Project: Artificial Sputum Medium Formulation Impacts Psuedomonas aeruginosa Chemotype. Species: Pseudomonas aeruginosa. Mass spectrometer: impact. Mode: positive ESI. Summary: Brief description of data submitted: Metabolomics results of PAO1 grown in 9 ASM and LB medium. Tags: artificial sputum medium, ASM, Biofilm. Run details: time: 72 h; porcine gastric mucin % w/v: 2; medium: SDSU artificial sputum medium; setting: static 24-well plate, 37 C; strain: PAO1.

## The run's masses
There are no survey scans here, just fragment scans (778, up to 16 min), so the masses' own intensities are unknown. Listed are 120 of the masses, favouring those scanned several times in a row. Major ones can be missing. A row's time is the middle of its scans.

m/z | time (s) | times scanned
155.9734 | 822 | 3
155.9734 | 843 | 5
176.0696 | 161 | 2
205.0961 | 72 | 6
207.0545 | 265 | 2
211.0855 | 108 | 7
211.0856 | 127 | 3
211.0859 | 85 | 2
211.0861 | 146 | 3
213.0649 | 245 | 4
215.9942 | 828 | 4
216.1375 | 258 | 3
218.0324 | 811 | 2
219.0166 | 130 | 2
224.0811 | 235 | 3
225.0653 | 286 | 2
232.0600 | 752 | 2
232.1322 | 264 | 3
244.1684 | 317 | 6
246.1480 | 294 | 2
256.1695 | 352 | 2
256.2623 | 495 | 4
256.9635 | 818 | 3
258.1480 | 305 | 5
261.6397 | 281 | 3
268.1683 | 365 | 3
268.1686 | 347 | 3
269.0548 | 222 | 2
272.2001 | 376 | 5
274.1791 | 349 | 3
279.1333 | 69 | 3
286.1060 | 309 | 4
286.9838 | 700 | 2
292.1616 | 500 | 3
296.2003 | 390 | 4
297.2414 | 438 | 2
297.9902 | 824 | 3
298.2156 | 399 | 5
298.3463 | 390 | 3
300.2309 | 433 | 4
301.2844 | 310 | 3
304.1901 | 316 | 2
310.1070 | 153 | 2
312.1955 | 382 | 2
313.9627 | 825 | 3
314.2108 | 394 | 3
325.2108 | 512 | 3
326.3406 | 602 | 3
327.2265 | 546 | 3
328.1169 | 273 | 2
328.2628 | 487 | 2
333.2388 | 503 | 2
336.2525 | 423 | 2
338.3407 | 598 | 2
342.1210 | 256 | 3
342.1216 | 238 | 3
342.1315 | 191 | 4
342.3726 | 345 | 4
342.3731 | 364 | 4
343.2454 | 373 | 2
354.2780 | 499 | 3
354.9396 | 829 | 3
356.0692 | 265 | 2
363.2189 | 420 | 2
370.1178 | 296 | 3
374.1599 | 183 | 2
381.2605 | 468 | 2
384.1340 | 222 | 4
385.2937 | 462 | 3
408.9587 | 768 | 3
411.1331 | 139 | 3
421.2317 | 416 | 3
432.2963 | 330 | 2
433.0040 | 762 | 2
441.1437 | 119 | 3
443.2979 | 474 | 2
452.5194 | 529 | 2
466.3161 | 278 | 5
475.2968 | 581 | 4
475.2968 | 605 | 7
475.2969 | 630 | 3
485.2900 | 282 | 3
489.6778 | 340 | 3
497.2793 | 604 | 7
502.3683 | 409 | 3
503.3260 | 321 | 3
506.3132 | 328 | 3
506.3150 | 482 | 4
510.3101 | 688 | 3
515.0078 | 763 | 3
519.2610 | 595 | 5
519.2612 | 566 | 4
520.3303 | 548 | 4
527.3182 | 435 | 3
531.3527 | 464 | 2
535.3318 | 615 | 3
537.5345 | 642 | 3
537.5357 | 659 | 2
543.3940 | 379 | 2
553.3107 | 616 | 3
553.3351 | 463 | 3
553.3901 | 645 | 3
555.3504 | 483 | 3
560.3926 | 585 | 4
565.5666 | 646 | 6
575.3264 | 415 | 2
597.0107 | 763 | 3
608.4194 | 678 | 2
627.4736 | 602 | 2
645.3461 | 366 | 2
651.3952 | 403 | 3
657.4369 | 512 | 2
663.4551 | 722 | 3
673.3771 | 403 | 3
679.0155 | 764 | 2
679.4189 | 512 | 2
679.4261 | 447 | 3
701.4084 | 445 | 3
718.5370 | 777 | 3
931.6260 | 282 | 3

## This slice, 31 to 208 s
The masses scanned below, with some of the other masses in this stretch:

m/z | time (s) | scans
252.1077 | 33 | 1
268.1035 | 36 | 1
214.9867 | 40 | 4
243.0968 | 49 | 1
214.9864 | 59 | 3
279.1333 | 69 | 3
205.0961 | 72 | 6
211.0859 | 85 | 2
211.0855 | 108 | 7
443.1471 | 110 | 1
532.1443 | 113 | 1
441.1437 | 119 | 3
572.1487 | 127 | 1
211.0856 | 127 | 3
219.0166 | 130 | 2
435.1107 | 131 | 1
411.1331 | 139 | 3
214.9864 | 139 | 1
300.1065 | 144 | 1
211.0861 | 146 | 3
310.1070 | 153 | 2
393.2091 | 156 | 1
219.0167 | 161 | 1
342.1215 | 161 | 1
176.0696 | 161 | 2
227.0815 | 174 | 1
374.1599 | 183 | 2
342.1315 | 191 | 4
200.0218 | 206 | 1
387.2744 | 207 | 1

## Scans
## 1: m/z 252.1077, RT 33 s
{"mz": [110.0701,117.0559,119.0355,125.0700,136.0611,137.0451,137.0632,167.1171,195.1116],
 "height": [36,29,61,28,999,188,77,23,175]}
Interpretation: Tentatively Deoxyadenosine, Nc1ncnc2c1ncn2C1CC(O)C(CO)O1 (C10H13N5O3, [M+H]+). (p = 0.59).
Chance of each structure for C10H13N5O3 [M+H]+:
  59% Deoxyadenosine, Nc1ncnc2c1ncn2C1CC(O)C(CO)O1
  4% 5'-deoxyadenosine, CC1OC(n2cnc3c(N)ncnc32)C(O)C1O
  4% cordycepin, Nc1ncnc2c1ncn2C1OC(CO)CC1O
  33% other
Peak assignments:
  136.0611: C5H6N5+
  137.0451: C5H5N4O+
  195.1116: C8H13N5O+•

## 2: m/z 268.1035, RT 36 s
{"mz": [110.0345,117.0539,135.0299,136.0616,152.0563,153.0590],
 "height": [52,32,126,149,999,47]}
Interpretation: Tentatively 2'-Deoxyguanosine, N=c1nc(O)c2ncn(C3CC(O)C(CO)O3)c2[nH]1 (C10H13N5O4, [M+H]+). (p = 0.58). Class: Purine nucleosides.
Chance of each structure for C10H13N5O4 [M+H]+:
  58% 2'-Deoxyguanosine, N=c1nc(O)c2ncn(C3CC(O)C(CO)O3)c2[nH]1
  42% other
Peak assignments:
  110.0345: C4H4N3O+
  135.0299: C5H3N4O+
  136.0616: C5H6N5+
  152.0563: C5H6N5O+

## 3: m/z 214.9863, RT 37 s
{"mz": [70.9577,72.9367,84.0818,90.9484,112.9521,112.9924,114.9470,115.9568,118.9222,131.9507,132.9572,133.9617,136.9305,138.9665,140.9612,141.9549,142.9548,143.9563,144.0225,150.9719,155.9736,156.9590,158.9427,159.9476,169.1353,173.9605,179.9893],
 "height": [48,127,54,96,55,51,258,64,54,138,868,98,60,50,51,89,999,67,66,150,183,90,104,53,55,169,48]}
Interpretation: Reads as inorganic or metal-containing ion. (p = 0.80)

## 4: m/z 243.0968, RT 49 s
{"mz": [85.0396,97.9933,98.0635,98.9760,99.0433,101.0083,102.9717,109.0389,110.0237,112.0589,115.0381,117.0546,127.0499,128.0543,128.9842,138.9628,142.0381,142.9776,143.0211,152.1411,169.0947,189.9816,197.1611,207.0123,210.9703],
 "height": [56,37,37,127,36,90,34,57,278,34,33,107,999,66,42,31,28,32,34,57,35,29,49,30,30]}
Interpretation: Likely 5-Methyl-3-deoxyuridine, Cc1cn(C2OC(CO)CC2O)c(=O)[nH]c1=O or a close isomer (C10H14N2O5, [M+H]+). (p = 0.72). Class: Pyrimidine nucleosides.
Peak assignments:
  85.0396: C3H5N2O+
  109.0389: C5H5N2O+
  110.0237: C5H4NO2+
  117.0546: C5H9O3+
  127.0499: C5H7N2O2+

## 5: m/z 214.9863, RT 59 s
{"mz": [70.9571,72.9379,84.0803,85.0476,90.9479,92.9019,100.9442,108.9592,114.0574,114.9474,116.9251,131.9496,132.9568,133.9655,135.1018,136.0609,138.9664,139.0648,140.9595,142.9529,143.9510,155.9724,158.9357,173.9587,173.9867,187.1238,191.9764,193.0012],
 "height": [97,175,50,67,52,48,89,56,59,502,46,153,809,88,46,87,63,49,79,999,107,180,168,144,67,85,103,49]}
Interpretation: Reads as inorganic or metal-containing ion. (p = 0.80)

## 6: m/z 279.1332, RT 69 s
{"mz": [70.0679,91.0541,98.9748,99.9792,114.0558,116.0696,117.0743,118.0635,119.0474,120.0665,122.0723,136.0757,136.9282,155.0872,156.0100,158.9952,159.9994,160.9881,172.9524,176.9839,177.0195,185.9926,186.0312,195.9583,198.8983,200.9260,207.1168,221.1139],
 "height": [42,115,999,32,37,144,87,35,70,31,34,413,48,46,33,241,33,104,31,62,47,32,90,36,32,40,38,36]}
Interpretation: The ion is C14H19N2O4+. Some main peaks are unassigned, so the spectrum may be mixed.

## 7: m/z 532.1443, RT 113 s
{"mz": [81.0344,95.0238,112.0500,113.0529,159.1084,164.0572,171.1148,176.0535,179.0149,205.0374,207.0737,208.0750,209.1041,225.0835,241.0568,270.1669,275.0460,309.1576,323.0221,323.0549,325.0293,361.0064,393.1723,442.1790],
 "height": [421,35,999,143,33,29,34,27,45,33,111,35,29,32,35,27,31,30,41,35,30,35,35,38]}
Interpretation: C19H27N5O11P+; most likely C19H26N5O11P as [M+H]+. No structure assigned. A better scan would help confirm this. (p = 0.79).
Chance of each structure for C19H26N5O11P [M+H]+:
  23% Cc1cn(C2CC(O)C(COP(=O)(O)OC3CC(n4ccc(N)nc4=O)OC3CO)O2)c(=O)[nH]c1=O
  22% Cc1cn(C2CC(OP(=O)(O)OCC3OC(n4ccc(N)nc4=O)CC3O)C(CO)O2)c(=O)[nH]c1=O
  55% other
Peak assignments:
  112.0500: C4H6N3O+

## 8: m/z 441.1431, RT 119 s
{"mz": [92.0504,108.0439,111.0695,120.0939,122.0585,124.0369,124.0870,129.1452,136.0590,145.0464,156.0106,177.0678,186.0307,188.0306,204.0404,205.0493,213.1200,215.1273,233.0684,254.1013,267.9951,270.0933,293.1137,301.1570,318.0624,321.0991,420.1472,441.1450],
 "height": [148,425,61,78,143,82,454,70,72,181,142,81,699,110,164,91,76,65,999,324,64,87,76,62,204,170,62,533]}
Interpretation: Unknown.

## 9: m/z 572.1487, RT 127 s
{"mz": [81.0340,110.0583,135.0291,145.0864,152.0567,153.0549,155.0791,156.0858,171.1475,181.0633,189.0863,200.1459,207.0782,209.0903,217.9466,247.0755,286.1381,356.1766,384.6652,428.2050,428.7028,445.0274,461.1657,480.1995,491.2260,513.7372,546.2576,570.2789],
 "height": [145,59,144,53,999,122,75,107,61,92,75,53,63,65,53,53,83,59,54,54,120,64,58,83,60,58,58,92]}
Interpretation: Tentative composition C20H27N7O11P+. (p = 0.58).
Chance of each structure for C20H26N7O11P [M+H]+:
  22% Cc1cn(C2CC(OP(=O)(O)OCC3OC(n4cnc5c(=O)[nH]c(N)nc54)CC3O)C(CO)O2)c(=O)[nH]c1=O
  5% Cc1cn(C2CC(O)C(COP(=O)(O)OC3CC(n4cnc5c(=O)[nH]c(N)nc54)OC3CO)O2)c(=O)[nH]c1=O
  5% Cc1cn(C2CC(CO)C(OP(=O)(O)OCC3OC(n4cnc5c(=O)[nH]c(N)nc54)CC3O)O2)c(=O)[nH]c1=O
  68% other
Peak assignments:
  81.0340: C5H5O+
  171.1475: C9H19N2O+

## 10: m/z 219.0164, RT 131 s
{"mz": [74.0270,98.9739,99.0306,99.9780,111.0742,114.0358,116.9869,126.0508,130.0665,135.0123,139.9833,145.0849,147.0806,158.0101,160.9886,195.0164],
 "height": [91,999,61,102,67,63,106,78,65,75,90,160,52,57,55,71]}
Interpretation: Reads as inorganic or metal-containing ion. (p = 0.80)

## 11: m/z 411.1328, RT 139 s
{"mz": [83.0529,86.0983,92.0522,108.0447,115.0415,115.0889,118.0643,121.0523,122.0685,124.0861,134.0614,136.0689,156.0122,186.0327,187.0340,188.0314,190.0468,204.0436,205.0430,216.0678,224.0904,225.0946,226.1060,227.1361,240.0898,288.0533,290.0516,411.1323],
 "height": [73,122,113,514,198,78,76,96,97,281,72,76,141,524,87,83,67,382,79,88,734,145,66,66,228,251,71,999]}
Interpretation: C17H23N4O6S+; most likely C17H22N4O6S as [M+H]+. No structure assigned. (p = 0.81).
Chance of each structure for C17H22N4O6S [M+H]+:
  17% Cc1cc(C)nc(NS(=O)(=O)c2ccc(NC3OCC(O)C(O)C3O)cc2)n1 (in silico)
  83% other
Peak assignments:
  92.0522: C3H10NS+
  108.0447: C6H6NO+
  115.0415: C8H5N+•
  118.0643: C8H8N+
  121.0523: C7H7NO+•
  124.0861: C6H10N3+
  205.0430: C10H9N2OS+
  216.0678: C9H14NO3S+
  224.0904: C11H14NO4+
  226.1060: C11H16NO4+
  240.0898: C8H18NO5S+
  288.0533: C11H14NO6S+
  411.1323: C17H23N4O6S+ (precursor)

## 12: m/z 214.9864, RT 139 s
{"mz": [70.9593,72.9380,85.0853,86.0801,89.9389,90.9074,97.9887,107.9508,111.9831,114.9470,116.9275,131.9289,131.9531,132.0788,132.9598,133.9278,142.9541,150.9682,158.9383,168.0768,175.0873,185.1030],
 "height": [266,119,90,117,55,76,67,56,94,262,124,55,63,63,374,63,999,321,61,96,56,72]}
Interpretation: Reads as inorganic or metal-containing ion. (p = 0.80)

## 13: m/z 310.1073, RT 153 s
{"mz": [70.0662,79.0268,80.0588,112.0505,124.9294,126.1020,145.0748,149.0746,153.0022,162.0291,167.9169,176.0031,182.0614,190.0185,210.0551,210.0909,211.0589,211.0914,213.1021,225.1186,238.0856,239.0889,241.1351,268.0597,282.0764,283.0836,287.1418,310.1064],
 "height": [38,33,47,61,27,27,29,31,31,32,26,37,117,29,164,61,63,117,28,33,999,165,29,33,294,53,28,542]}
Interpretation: C18H16NO4+; most likely C18H15NO4 as [M+H]+. No structure assigned. A better scan would help confirm this. (p = 0.73).
Peak assignments:
  210.0551: C13H8NO2+
  210.0909: C14H12NO+
  238.0856: C15H12NO2+ (loss of C3H4O2)
  310.1064: C18H16NO4+ (precursor)

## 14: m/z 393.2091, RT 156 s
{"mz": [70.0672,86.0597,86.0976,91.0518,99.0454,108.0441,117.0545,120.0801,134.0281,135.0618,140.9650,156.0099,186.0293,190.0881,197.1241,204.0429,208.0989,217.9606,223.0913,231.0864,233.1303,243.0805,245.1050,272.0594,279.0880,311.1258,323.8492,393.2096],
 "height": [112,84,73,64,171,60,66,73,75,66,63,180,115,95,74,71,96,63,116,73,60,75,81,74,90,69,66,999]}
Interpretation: Tentative composition C17H30N4NaO5+. This spectrum alone may not be enough to confirm it.

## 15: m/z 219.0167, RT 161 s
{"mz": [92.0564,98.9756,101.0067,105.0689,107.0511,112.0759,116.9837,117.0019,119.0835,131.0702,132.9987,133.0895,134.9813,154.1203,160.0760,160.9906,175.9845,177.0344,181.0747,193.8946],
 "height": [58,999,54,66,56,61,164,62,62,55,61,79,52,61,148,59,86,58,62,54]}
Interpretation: Reads as inorganic or metal-containing ion. A better scan would help confirm this. (p = 0.78)

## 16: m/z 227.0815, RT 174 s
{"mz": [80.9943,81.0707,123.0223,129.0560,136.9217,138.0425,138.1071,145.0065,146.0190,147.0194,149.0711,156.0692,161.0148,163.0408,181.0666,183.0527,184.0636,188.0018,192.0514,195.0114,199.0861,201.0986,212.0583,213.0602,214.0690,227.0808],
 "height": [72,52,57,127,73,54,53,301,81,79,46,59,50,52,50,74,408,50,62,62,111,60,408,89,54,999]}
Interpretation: Tentative composition C13H11N2O2+.

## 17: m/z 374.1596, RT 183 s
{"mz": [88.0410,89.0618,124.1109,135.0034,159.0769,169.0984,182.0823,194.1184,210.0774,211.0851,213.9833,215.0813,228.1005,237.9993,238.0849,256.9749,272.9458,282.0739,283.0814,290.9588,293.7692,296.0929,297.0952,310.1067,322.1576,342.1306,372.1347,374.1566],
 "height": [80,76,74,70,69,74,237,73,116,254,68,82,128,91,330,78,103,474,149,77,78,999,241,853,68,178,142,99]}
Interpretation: Tentative composition C20H24NO6+.

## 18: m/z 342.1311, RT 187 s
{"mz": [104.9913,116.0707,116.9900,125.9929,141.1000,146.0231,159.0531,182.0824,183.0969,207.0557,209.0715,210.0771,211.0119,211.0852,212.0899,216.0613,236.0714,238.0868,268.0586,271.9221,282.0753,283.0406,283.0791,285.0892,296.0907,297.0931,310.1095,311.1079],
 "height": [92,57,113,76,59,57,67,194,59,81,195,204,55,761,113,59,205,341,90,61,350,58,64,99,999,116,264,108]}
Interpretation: Tentative composition C19H20NO5+.

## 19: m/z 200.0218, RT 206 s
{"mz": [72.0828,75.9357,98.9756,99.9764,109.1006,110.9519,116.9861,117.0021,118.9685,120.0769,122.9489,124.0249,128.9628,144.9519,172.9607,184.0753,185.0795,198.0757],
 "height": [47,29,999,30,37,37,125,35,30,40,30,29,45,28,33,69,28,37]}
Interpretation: Reads as inorganic or metal-containing ion. (p = 0.80)

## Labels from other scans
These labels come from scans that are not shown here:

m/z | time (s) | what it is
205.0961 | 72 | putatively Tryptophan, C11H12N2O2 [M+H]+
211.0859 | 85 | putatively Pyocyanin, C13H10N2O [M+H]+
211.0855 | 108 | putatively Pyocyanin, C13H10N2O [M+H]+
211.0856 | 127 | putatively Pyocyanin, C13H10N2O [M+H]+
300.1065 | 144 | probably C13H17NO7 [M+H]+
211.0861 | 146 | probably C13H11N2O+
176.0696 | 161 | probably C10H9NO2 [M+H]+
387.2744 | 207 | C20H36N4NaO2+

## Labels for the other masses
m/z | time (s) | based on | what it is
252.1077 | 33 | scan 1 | tentatively Deoxyadenosine, C10H13N5O3 [M+H]+
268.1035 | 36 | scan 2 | tentatively 2'-Deoxyguanosine, C10H13N5O4 [M+H]+
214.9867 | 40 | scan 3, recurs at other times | probably an inorganic or metal-containing ion (perhaps background, or a peak's tail)
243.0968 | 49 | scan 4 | likely 5-Methyl-3-deoxyuridine or an isomer, C10H14N2O5 [M+H]+
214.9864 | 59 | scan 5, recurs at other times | probably an inorganic or metal-containing ion (perhaps background, or a peak's tail)
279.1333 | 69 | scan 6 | probably C14H19N2O4+ (the spectrum may be mixed)
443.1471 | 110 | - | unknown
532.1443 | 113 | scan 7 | probably C19H26N5O11P [M+H]+
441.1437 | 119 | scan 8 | unknown
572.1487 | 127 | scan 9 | tentatively C20H27N7O11P+
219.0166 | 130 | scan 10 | probably an inorganic or metal-containing ion
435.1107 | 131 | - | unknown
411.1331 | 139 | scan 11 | probably C17H22N4O6S [M+H]+
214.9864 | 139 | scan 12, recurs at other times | probably an inorganic or metal-containing ion (perhaps background, or a peak's tail)
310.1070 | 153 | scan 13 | probably C18H15NO4 [M+H]+
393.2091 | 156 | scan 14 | tentatively C17H30N4NaO5+
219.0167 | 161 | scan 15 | probably an inorganic or metal-containing ion
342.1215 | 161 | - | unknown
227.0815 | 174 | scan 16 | tentatively C13H11N2O2+
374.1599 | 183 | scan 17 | tentatively C20H24NO6+
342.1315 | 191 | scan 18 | tentatively C19H20NO5+
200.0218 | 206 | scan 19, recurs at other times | probably an inorganic or metal-containing ion (perhaps background, or a peak's tail)